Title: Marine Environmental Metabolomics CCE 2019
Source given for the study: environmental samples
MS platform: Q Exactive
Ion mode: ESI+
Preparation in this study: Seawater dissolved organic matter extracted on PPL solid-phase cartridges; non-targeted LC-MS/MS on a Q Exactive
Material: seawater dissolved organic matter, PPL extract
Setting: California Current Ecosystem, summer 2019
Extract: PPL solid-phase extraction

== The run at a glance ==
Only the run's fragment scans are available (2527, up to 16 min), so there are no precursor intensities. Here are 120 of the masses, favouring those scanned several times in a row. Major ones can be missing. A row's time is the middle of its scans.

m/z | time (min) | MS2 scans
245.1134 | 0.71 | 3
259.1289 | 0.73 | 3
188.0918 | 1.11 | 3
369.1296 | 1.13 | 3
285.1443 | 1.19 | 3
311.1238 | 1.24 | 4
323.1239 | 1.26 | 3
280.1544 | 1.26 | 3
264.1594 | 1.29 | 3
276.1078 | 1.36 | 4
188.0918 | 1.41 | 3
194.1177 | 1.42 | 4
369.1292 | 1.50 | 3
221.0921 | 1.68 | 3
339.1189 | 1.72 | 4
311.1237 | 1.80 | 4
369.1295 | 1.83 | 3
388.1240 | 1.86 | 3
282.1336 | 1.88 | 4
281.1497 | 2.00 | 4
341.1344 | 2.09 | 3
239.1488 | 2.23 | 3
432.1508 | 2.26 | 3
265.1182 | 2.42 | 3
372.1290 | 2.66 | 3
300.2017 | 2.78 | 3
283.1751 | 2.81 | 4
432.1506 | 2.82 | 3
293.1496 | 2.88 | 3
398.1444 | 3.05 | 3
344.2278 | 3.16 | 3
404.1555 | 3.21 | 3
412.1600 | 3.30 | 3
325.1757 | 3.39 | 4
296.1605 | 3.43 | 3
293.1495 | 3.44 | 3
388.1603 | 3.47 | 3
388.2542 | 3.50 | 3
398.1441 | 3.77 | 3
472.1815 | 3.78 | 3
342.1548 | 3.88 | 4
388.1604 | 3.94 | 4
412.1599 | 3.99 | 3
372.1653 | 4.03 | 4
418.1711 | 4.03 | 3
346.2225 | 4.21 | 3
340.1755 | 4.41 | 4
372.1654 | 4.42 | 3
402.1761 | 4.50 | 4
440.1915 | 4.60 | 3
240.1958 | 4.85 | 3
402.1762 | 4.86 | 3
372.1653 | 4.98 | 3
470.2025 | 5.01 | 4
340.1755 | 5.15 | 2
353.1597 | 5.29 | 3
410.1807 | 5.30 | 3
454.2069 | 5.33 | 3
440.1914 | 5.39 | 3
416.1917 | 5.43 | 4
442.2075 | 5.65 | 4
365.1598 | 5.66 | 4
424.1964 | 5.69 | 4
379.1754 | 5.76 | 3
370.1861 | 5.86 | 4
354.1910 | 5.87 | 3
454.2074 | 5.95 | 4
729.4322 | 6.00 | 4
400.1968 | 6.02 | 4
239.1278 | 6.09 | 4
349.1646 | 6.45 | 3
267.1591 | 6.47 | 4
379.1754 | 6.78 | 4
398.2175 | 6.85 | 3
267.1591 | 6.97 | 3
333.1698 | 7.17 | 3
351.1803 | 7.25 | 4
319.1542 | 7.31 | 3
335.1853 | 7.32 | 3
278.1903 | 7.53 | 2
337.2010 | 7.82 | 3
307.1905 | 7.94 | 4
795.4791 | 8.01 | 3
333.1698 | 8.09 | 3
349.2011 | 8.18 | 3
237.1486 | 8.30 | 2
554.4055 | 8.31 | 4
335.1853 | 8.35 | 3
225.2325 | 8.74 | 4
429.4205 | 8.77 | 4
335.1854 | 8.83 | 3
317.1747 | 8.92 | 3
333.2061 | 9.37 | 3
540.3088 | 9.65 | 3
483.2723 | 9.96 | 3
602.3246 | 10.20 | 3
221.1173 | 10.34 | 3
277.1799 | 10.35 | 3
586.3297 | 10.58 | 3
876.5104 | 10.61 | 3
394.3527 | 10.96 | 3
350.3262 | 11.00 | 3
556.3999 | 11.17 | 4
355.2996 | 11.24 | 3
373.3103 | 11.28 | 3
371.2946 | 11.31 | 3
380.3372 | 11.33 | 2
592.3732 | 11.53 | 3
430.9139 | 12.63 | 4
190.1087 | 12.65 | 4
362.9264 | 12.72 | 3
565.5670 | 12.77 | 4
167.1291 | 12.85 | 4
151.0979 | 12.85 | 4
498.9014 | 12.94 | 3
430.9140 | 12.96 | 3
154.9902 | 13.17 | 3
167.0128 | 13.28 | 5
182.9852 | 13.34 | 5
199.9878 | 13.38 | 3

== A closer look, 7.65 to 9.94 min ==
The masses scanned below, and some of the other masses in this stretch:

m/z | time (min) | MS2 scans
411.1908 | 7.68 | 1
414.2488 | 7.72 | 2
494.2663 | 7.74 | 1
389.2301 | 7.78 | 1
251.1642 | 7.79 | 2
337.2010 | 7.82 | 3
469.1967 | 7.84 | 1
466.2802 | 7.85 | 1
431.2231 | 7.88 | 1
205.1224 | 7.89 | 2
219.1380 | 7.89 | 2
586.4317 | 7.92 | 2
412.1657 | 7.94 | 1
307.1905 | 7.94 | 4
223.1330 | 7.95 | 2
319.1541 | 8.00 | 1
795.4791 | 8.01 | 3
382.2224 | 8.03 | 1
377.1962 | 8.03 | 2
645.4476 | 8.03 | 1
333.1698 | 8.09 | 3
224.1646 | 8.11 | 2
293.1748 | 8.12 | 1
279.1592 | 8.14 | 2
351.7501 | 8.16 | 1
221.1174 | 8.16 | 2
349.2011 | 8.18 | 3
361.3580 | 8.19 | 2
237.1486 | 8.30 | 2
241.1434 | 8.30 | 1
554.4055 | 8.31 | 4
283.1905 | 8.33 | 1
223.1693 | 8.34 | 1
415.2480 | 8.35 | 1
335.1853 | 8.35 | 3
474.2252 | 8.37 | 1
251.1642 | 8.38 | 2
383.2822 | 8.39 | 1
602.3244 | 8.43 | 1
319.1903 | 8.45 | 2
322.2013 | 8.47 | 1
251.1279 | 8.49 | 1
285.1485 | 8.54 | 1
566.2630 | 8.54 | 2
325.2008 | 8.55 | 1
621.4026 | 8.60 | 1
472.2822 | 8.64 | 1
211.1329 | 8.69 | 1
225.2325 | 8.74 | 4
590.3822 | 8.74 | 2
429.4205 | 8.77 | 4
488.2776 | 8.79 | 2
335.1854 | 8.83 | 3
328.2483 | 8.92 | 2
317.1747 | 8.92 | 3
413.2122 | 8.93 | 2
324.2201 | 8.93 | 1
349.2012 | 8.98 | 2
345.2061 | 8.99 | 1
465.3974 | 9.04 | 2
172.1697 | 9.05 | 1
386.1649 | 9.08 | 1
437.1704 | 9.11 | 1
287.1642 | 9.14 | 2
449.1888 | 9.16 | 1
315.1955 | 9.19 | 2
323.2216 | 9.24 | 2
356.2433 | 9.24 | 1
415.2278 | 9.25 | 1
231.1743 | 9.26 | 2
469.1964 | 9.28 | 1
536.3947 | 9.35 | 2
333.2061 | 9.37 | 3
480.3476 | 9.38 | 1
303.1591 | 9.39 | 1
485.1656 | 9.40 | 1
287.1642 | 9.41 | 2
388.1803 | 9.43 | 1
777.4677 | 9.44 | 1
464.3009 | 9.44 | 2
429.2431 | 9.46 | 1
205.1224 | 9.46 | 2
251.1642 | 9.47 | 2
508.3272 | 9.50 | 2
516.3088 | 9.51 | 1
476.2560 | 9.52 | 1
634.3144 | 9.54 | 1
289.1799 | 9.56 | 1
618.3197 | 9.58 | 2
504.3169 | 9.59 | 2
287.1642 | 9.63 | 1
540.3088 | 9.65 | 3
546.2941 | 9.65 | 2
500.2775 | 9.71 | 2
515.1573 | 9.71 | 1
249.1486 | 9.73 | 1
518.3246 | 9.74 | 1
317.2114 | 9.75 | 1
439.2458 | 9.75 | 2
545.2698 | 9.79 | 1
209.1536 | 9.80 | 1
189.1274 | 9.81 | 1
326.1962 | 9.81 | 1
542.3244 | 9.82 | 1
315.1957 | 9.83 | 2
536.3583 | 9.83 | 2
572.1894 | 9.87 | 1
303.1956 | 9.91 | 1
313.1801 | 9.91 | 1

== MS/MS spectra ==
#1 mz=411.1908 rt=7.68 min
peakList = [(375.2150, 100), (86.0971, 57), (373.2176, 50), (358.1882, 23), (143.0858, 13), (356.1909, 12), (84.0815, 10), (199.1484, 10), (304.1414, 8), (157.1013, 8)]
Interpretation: Precursor loses HCl to 375.2150. Low-mass fragments fit 157.1013 C12H13+, 143.0858 C11H11+, 86.0971 C5H12N+, 84.0815 C5H10N+.

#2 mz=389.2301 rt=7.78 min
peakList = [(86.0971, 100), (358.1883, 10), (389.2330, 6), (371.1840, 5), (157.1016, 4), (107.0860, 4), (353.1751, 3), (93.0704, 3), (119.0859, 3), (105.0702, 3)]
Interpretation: Precursor loses CH5N to 358.1883. Low-mass fragments fit 86.0971 C5H12N+.

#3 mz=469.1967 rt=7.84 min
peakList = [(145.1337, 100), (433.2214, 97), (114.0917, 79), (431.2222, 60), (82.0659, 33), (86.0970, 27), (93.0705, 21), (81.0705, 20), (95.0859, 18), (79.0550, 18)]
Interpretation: Ranked ion formulas (unconfirmed): C21H26ClN10O+, score 0.19. Precursor loses HCl to 433.2214. Low-mass fragments fit 145.1337 C7H17N2O+, 114.0917 C6H12NO+, 95.0859 C7H11+, 93.0705 C7H9+, 86.0970 C5H12N+, 82.0659 C5H8N+, 81.0705 C6H9+, 79.0550 C6H7+.

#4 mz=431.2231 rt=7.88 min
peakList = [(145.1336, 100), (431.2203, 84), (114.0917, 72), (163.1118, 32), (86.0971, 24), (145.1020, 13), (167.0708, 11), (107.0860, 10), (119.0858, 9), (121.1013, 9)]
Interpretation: Low-mass fragments fit 167.0708 C9H11O3+, 163.1118 C11H15O+, 145.1336 C7H17N2O+, 119.0858 C9H11+, 114.0917 C6H12NO+, 107.0860 C8H11+, 86.0971 C5H12N+.

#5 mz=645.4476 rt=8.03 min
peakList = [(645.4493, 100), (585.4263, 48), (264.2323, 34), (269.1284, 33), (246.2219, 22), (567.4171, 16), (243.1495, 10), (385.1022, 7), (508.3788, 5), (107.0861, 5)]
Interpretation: Best ion formula, uncertain: C37H61N2O7+.
Peak formulas, by exact mass: 107.0861 C8H11+; 243.1495 C15H19N2O+; 246.2219 C17H28N+; 264.2323 C17H30NO+; 269.1284 C16H17N2O2+; 508.3788 C33H50NO3+; 567.4171 C35H55N2O4+ (loss of C2H6O3); 585.4263 C35H57N2O5+ (loss of C2H4O2); 645.4493 C37H61N2O7+ (precursor)

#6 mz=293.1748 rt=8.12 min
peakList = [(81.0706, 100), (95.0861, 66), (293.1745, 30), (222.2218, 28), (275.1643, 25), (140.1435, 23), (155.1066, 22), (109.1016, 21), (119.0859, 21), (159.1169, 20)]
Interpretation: Precursor loses H2O to 275.1643. Low-mass fragments fit 159.1169 C12H15+, 155.1066 C9H15O2+, 140.1435 C9H18N+, 119.0859 C9H11+, 109.1016 C8H13+, 95.0861 C7H11+, 81.0706 C6H9+.

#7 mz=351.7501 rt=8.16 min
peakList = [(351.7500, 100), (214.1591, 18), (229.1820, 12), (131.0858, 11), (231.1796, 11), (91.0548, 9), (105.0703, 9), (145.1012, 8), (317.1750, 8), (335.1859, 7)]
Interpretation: Low-mass fragments fit 131.0858 C10H11+, 105.0703 C8H9+, 91.0548 C7H7+.

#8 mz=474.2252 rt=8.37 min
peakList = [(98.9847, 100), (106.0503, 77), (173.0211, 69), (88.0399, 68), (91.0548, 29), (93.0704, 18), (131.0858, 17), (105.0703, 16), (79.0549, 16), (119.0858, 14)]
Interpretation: Ranked ion formulas (unconfirmed): C22H37NO8P+, score 0.44. Low-mass fragments fit 131.0858 C10H11+, 119.0858 C9H11+, 106.0503 C3H8NO3+, 105.0703 C8H9+, 93.0704 C7H9+, 91.0548 C7H7+, 88.0399 C3H6NO2+, 79.0549 C6H7+.

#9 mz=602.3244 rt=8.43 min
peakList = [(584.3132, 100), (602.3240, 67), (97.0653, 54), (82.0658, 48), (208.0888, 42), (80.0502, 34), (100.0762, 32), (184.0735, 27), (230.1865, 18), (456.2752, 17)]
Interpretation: Ranked ion formulas (unconfirmed): C35H44N3O6+, score 0.12. Low-mass fragments fit 100.0762 C5H10NO+, 97.0653 C6H9O+, 82.0658 C5H8N+, 80.0502 C5H6N+.

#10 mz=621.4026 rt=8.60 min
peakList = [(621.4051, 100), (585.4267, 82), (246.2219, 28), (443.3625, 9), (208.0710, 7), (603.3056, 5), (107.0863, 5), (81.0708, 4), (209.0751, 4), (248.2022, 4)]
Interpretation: Precursor loses HCl to 585.4267. Low-mass fragments fit 107.0863 C8H11+.

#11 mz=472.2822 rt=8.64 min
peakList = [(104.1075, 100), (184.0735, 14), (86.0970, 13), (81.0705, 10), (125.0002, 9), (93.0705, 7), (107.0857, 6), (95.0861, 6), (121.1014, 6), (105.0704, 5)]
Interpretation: Ion C29H39NNaO3+, likely [M+Na]+ of C29H39NO3; structure open. This ion alone may not settle the call.
Peak formulas, by exact mass: 81.0705 C6H9+; 86.0970 C5H12N+; 93.0705 C7H9+; 95.0861 C7H11+; 104.1075 C5H14NO+; 105.0704 C8H9+; 107.0857 C8H11+

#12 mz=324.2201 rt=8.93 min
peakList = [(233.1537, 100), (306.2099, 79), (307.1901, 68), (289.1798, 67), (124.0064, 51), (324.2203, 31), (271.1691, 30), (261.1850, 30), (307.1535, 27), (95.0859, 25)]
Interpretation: Reads as calcium adduct ion (CaC17H34NO2+).

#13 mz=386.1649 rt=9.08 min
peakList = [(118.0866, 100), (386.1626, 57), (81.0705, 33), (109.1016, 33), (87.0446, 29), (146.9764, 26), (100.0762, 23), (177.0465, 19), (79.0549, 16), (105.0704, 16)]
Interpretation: Ranked ion formulas (unconfirmed): C20H30Cl2NO2+, score 0.24. Low-mass fragments fit 118.0866 C5H12NO2+, 109.1016 C8H13+, 105.0704 C8H9+, 100.0762 C5H10NO+, 87.0446 C4H7O2+, 81.0705 C6H9+, 79.0549 C6H7+.

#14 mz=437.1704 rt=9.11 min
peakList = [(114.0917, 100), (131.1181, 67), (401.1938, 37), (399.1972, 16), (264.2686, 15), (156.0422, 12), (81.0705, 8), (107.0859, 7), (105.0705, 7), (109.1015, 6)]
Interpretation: Precursor loses HCl to 401.1938. Low-mass fragments fit 131.1181 C6H15N2O+, 114.0917 C6H12NO+, 109.1015 C8H13+, 107.0859 C8H11+, 105.0705 C8H9+, 81.0705 C6H9+.

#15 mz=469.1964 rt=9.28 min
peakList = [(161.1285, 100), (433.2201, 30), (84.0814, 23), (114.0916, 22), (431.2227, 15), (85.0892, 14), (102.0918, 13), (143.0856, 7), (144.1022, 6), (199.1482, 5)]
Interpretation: Precursor loses HCl to 433.2201. Low-mass fragments fit 161.1285 C7H17N2O2+, 144.1022 C7H14NO2+, 143.0856 C11H11+, 114.0916 C6H12NO+, 102.0918 C5H12NO+, 84.0814 C5H10N+.

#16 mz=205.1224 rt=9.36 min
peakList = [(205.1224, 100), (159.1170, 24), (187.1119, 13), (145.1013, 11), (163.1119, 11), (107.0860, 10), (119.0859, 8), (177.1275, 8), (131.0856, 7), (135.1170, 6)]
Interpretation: Composition C13H17O2+; not identified further.
Peak formulas, by exact mass: 107.0860 C8H11+ (loss of C5H6O2); 119.0859 C9H11+ (loss of C4H6O2); 131.0856 C10H11+ (loss of C3H6O2); 135.1170 C10H15+ (loss of C3H2O2); 159.1170 C12H15+ (loss of CH2O2); 163.1119 C11H15O+ (loss of C2H2O); 177.1275 C12H17O+ (loss of CO); 187.1119 C13H15O+ (loss of H2O); 205.1224 C13H17O2+ (precursor)

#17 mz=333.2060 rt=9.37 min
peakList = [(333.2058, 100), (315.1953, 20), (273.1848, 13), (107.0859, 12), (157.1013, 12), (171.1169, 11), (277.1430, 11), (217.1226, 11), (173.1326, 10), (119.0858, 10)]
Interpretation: Composition C20H29O4+; not identified further.
Peak formulas, by exact mass: 107.0859 C8H11+; 119.0858 C9H11+; 157.1013 C12H13+; 171.1169 C13H15+; 173.1326 C13H17+; 217.1226 C14H17O2+; 273.1848 C18H25O2+ (loss of C2H4O2); 315.1953 C20H27O3+ (loss of H2O); 333.2058 C20H29O4+ (precursor)

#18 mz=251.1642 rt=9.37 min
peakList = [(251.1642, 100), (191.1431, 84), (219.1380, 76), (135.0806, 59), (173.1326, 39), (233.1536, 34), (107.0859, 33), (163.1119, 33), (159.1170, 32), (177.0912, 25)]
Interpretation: Ion C15H23O3+, likely [M+H]+ of C15H22O3; structure open.
Peak formulas, by exact mass: 107.0859 C8H11+; 135.0806 C9H11O+; 159.1170 C12H15+ (loss of C3H8O3); 163.1119 C11H15O+ (loss of C4H8O2); 173.1326 C13H17+ (loss of C2H6O3); 177.0912 C11H13O2+ (loss of C4H10O); 191.1431 C13H19O+ (loss of C2H4O2); 219.1380 C14H19O2+ (loss of CH4O); 233.1536 C15H21O2+ (loss of H2O); 251.1642 C15H23O3+ (precursor)

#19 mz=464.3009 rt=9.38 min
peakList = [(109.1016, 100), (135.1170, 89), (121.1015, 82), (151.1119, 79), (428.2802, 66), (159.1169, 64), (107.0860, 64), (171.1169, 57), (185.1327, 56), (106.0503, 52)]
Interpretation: Composition C26H42NO6+; not identified further.
Peak formulas, by exact mass: 106.0503 C3H8NO3+; 107.0860 C8H11+; 109.1016 C8H13+; 135.1170 C10H15+; 151.1119 C10H15O+; 159.1169 C12H15+; 171.1169 C13H15+; 185.1327 C14H17+; 428.2802 C26H38NO4+ (loss of 2 H2O)

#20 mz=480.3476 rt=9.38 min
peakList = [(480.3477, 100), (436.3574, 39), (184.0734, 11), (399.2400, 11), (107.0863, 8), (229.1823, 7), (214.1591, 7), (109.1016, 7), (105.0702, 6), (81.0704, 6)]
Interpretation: Ranked ion formulas (unconfirmed): C31H46NO3+, score 0.82. The first would be C31H45NO3 as [M+H]+. Under C31H46NO3+: assigned ions: 436.3574 C30H46NO+, 214.1591 C15H20N+, 109.1016 C8H13+, 107.0863 C8H11+, 105.0702 C8H9+, 81.0704 C6H9+.

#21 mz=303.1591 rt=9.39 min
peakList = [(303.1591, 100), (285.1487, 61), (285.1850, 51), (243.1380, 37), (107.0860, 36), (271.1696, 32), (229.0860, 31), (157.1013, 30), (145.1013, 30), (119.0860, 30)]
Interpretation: Composition C18H23O4+; not identified further.
Peak formulas, by exact mass: 107.0860 C8H11+; 119.0860 C9H11+; 157.1013 C12H13+; 229.0860 C14H13O3+ (loss of C4H10O); 243.1380 C16H19O2+ (loss of C2H4O2); 285.1487 C18H21O3+ (loss of H2O); 303.1591 C18H23O4+ (precursor)

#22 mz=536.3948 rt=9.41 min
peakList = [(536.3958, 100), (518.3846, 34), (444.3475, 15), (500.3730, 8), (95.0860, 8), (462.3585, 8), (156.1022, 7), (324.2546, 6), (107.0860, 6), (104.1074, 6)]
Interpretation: Composition C31H54NO6+; not identified further.
Peak formulas, by exact mass: 95.0860 C7H11+; 104.1074 C5H14NO+; 107.0860 C8H11+; 156.1022 C8H14NO2+; 324.2546 C19H34NO3+; 444.3475 C28H46NO3+ (loss of C3H8O3); 462.3585 C28H48NO4+ (loss of C3H6O2); 518.3846 C31H52NO5+ (loss of H2O); 536.3958 C31H54NO6+ (precursor)

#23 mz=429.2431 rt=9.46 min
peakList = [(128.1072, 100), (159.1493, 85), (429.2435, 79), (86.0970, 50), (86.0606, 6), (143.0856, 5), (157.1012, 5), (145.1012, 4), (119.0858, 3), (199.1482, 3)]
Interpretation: Ranked ion formulas (unconfirmed): C17H37N2O10+, score 0.08. Low-mass fragments fit 159.1493 C8H19N2O+, 157.1012 C12H13+, 143.0856 C11H11+, 128.1072 C7H14NO+, 86.0970 C5H12N+, 86.0606 C4H8NO+.

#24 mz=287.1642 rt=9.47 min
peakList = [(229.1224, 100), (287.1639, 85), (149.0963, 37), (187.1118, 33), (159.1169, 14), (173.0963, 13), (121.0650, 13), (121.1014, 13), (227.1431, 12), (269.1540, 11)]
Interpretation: Composition C18H23O3+; not identified further.
Peak formulas, by exact mass: 121.0650 C8H9O+; 149.0963 C10H13O+; 159.1169 C12H15+; 173.0963 C12H13O+; 187.1118 C13H15O+; 227.1431 C16H19O+ (loss of C2H4O2); 229.1224 C15H17O2+ (loss of C3H6O); 269.1540 C18H21O2+ (loss of H2O); 287.1639 C18H23O3+ (precursor)

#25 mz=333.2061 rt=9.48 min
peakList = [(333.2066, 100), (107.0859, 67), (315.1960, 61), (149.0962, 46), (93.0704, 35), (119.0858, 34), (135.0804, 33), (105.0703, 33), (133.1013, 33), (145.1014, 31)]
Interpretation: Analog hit: 12,15-dihydroxy-7-methyl-8-oxabicyclo[11.3.0]hexadeca-2,10-dien-9-one | CC1CCCC=CC2CC(O)CC2C(O)C=CC(=O)O1 | [M+H-H2O]+ | delta +70.0419 | +C4H6O. 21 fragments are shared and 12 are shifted. That gives C20H29O4+. The scaffold is a hypothesis.
Peak formulas, by exact mass: 93.0704 C7H9+; 105.0703 C8H9+; 107.0859 C8H11+; 119.0858 C9H11+; 135.0804 C9H11O+; 149.0962 C10H13O+; 315.1960 C20H27O3+ (loss of H2O); 333.2066 C20H29O4+ (precursor)

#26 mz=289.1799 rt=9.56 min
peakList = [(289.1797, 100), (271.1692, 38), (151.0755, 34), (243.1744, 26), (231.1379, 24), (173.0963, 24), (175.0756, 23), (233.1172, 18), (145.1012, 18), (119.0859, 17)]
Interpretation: Composition C18H25O3+; not identified further.
Peak formulas, by exact mass: 119.0859 C9H11+; 151.0755 C9H11O2+; 173.0963 C12H13O+; 175.0756 C11H11O2+; 231.1379 C15H19O2+ (loss of C3H6O); 233.1172 C14H17O3+ (loss of C4H8); 243.1744 C17H23O+ (loss of CH2O2); 271.1692 C18H23O2+ (loss of H2O); 289.1797 C18H25O3+ (precursor)

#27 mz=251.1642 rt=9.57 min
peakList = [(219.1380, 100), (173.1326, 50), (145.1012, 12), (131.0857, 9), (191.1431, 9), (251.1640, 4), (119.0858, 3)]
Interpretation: Composition C15H23O3+; not identified further.
Peak formulas, by exact mass: 131.0857 C10H11+; 173.1326 C13H17+ (loss of C2H6O3); 191.1431 C13H19O+ (loss of C2H4O2); 219.1380 C14H19O2+ (loss of CH4O); 251.1640 C15H23O3+ (precursor)

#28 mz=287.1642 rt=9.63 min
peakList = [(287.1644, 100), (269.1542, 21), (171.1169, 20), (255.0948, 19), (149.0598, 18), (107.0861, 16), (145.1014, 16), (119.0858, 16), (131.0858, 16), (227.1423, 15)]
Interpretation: Composition C18H23O3+; not identified further.
Peak formulas, by exact mass: 107.0861 C8H11+; 119.0858 C9H11+; 131.0858 C10H11+; 149.0598 C9H9O2+; 171.1169 C13H15+; 269.1542 C18H21O2+ (loss of H2O); 287.1644 C18H23O3+ (precursor)

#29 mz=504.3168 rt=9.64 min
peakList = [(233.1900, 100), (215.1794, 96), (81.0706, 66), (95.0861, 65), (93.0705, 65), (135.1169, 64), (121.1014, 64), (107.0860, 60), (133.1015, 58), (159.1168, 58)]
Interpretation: Ranked ion formulas (unconfirmed): C25H46NO9+, score 0.87. Under C25H46NO9+: peaks explained: 233.1900 C16H25O+, 215.1794 C16H23+, 159.1168 C12H15+, 135.1169 C10H15+, 107.0860 C8H11+, 95.0861 C7H11+, 93.0705 C7H9+, 81.0706 C6H9+.

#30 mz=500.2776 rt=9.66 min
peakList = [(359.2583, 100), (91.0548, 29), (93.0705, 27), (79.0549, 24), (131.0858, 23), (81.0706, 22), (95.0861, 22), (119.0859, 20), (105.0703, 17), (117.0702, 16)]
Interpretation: Lipid: LPE 20:5 (C25H42NO7P, [M+H]+).
Peak formulas, by exact mass: 79.0549 C6H7+; 81.0706 C6H9+; 91.0548 C7H7+; 93.0705 C7H9+; 95.0861 C7H11+; 105.0703 C8H9+; 117.0702 C9H9+; 119.0859 C9H11+; 131.0858 C10H11+; 359.2583 C23H35O3+

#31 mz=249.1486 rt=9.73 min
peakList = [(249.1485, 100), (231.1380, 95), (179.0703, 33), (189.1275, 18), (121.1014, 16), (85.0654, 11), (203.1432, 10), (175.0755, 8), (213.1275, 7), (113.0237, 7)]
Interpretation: Ion C15H21O3+, likely [M+H]+ of C15H20O3; structure open.
Peak formulas, by exact mass: 85.0654 C5H9O+; 113.0237 C5H5O3+; 175.0755 C11H11O2+ (loss of C4H10O); 179.0703 C10H11O3+ (loss of C5H10); 189.1275 C13H17O+ (loss of C2H4O2); 203.1432 C14H19O+ (loss of CH2O2); 213.1275 C15H17O+ (loss of 2 H2O); 231.1380 C15H19O2+ (loss of H2O); 249.1485 C15H21O3+ (precursor)

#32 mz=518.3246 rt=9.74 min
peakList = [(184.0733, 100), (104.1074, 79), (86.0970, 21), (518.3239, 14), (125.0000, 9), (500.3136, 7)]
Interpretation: LPC 18:3, C26H48NO7P, [M+H]+; lysophosphatidylcholine by its class-specific fragments.
Peak formulas, by exact mass: 86.0970 C5H12N+; 104.1074 C5H14NO+; 125.0000 C2H6O4P+; 184.0733 C5H15NO4P+; 500.3136 C26H47NO6P+ (loss of H2O); 518.3239 C26H49NO7P+ (precursor)

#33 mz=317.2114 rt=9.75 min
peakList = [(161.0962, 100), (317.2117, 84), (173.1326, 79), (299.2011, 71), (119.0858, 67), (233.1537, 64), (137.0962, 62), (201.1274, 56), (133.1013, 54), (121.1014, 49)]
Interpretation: Composition C20H29O3+; not identified further.
Peak formulas, by exact mass: 119.0858 C9H11+; 137.0962 C9H13O+; 161.0962 C11H13O+; 173.1326 C13H17+; 201.1274 C14H17O+; 233.1537 C15H21O2+ (loss of C5H8O); 299.2011 C20H27O2+ (loss of H2O); 317.2117 C20H29O3+ (precursor)

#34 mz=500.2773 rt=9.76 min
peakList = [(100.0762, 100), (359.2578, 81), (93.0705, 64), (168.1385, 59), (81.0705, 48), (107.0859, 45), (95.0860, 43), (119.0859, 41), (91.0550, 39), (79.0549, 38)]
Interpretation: Lipid: LPE 20:5 (C25H42NO7P, [M+H]+). Double-bond position and branching are not determined.
Peak formulas, by exact mass: 79.0549 C6H7+; 81.0705 C6H9+; 91.0550 C7H7+; 93.0705 C7H9+; 95.0860 C7H11+; 100.0762 C5H10NO+; 107.0859 C8H11+; 119.0859 C9H11+; 168.1385 C10H18NO+; 359.2578 C23H35O3+

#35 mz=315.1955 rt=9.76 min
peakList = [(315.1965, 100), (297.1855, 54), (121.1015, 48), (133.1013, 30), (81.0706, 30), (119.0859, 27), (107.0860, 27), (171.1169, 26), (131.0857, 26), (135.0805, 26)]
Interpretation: Composition C20H27O3+; not identified further.
Peak formulas, by exact mass: 81.0706 C6H9+; 107.0860 C8H11+; 119.0859 C9H11+; 131.0857 C10H11+; 135.0805 C9H11O+; 171.1169 C13H15+; 297.1855 C20H25O2+ (loss of H2O); 315.1965 C20H27O3+ (precursor)

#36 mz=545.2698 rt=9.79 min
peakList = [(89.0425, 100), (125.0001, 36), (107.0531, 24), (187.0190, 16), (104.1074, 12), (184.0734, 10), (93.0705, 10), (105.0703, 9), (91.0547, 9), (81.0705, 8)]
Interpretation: Low-mass fragments fit 105.0703 C8H9+, 104.1074 C5H14NO+, 93.0705 C7H9+, 91.0547 C7H7+, 81.0705 C6H9+.

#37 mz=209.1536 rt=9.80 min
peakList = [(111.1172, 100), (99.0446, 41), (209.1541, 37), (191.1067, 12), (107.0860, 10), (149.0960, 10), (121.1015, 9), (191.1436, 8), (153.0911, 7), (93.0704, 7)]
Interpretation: Composition C13H21O2+; not identified further.
Peak formulas, by exact mass: 93.0704 C7H9+; 99.0446 C5H7O2+; 107.0860 C8H11+; 111.1172 C8H15+ (loss of C5H6O2); 149.0960 C10H13O+ (loss of C3H8O); 153.0911 C9H13O2+ (loss of C4H8); 191.1436 C13H19O+ (loss of H2O); 209.1541 C13H21O2+ (precursor)

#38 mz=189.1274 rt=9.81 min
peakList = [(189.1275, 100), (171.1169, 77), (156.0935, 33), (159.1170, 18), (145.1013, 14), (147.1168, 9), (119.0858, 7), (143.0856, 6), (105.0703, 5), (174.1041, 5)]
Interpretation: Composition C13H17O+; not identified further.
Peak formulas, by exact mass: 105.0703 C8H9+ (loss of C5H8O); 119.0858 C9H11+ (loss of C4H6O); 143.0856 C11H11+ (loss of C2H6O); 147.1168 C11H15+ (loss of C2H2O); 156.0935 C12H12+•; 159.1170 C12H15+ (loss of CH2O); 171.1169 C13H15+ (loss of H2O); 189.1275 C13H17O+ (precursor)

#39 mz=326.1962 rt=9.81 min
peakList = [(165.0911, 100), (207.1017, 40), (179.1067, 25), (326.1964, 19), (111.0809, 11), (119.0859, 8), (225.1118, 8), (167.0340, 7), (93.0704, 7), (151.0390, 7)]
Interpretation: Composition C17H28NO5+; not identified further.
Peak formulas, by exact mass: 93.0704 C7H9+; 111.0809 C7H11O+; 119.0859 C9H11+; 151.0390 C8H7O3+; 165.0911 C10H13O2+; 167.0340 C8H7O4+; 179.1067 C11H15O2+; 207.1017 C12H15O3+; 225.1118 C12H17O4+; 326.1964 C17H28NO5+ (precursor)

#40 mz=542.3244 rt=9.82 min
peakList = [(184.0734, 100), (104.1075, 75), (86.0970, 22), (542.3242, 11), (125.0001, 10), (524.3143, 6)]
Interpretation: lysophosphatidylcholine; LPC 20:5; C28H48NO7P; [M+H]+. Double-bond position and branching are not determined.
Peak formulas, by exact mass: 86.0970 C5H12N+; 104.1075 C5H14NO+; 125.0001 C2H6O4P+; 184.0734 C5H15NO4P+; 524.3143 C28H47NO6P+ (loss of H2O); 542.3242 C28H49NO7P+ (precursor)

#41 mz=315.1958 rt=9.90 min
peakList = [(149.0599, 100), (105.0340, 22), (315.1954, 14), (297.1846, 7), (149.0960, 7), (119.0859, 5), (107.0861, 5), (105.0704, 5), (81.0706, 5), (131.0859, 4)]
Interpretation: Composition C20H27O3+; not identified further.
Peak formulas, by exact mass: 81.0706 C6H9+; 105.0340 C7H5O+; 105.0704 C8H9+; 107.0861 C8H11+; 119.0859 C9H11+; 131.0859 C10H11+; 149.0599 C9H9O2+; 149.0960 C10H13O+; 315.1954 C20H27O3+ (precursor)

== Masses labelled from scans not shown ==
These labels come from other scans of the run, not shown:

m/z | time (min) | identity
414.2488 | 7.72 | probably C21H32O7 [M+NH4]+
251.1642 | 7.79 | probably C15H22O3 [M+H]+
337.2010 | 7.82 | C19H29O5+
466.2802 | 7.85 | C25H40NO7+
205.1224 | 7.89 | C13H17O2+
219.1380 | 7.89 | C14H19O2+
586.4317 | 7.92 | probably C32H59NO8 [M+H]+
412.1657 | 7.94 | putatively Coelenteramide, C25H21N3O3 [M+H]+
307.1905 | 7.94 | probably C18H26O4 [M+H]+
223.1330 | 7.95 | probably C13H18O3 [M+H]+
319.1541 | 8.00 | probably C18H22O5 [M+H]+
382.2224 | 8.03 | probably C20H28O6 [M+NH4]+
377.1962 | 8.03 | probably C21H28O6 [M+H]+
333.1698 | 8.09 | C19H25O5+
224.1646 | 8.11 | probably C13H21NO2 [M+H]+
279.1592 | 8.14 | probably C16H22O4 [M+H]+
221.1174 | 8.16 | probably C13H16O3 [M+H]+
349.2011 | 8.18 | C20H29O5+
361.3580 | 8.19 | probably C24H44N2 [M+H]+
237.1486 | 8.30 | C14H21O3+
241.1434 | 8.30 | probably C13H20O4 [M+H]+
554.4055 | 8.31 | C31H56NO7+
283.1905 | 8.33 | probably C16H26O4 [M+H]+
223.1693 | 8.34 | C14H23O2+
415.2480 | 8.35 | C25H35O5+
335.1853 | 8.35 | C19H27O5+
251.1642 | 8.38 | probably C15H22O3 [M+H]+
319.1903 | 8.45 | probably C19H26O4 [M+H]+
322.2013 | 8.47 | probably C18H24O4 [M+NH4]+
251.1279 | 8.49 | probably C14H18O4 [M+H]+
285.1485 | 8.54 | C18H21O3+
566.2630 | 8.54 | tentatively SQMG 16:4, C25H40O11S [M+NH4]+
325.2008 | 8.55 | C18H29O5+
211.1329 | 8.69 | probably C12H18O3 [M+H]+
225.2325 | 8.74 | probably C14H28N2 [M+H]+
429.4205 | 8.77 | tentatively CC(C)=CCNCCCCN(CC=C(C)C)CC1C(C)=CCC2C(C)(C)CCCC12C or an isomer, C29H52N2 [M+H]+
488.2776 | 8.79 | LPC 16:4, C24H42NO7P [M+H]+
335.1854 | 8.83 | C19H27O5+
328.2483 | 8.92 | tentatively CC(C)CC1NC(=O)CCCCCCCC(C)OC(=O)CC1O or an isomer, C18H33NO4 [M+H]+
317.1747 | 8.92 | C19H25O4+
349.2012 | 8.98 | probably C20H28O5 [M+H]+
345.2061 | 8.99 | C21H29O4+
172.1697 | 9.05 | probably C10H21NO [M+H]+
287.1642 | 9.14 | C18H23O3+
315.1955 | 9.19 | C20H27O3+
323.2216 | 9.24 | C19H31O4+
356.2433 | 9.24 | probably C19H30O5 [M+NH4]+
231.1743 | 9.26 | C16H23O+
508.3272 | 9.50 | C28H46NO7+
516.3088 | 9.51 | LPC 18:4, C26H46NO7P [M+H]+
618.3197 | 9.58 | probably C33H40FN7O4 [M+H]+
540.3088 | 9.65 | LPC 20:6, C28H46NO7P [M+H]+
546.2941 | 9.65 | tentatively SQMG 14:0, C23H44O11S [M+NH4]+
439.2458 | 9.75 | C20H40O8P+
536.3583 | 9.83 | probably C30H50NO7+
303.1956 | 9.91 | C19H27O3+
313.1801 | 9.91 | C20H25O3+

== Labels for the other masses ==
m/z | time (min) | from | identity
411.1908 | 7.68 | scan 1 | unassigned
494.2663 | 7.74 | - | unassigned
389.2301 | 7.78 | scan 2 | unassigned
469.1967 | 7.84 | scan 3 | unassigned
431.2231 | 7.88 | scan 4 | unassigned
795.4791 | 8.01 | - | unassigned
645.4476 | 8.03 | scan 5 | tentatively C37H61N2O7+
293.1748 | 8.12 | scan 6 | unassigned
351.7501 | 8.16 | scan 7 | unassigned
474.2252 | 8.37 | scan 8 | unassigned
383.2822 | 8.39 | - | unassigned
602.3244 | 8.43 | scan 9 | unassigned
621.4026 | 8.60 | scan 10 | unassigned
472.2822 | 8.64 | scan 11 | probably C29H39NO3 [M+Na]+
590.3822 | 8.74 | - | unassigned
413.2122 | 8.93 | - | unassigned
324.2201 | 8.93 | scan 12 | probably a calcium adduct ion
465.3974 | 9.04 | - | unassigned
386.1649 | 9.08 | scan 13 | unassigned
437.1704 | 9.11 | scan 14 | unassigned
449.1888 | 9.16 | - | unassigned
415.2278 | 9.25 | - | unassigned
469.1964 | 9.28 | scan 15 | unassigned
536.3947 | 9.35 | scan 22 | C31H54NO6+
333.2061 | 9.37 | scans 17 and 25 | C20H29O4+
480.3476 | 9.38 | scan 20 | unassigned
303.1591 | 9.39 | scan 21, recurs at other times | C18H23O4+ (perhaps background, or a peak's tail)
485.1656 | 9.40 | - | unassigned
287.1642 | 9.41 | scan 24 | C18H23O3+
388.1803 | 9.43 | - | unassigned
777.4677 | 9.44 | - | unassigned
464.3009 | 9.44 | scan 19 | C26H42NO6+
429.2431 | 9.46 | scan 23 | unassigned
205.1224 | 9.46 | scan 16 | C13H17O2+
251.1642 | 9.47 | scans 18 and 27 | probably C15H22O3 [M+H]+
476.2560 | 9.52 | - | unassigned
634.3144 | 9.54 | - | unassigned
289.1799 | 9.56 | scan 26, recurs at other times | C18H25O3+ (perhaps background, or a peak's tail)
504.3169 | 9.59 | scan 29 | unassigned
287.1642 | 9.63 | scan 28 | C18H23O3+
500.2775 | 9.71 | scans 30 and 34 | LPE 20:5, C25H42NO7P [M+H]+
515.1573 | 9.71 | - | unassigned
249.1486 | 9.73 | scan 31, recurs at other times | probably C15H20O3 [M+H]+ (perhaps background, or a peak's tail)
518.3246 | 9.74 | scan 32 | LPC 18:3, C26H48NO7P [M+H]+
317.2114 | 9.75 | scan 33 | C20H29O3+
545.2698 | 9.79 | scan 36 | unassigned
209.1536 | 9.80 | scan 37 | C13H21O2+
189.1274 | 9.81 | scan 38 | C13H17O+
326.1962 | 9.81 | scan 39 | C17H28NO5+
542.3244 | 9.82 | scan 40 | LPC 20:5, C28H48NO7P [M+H]+
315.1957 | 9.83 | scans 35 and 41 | C20H27O3+
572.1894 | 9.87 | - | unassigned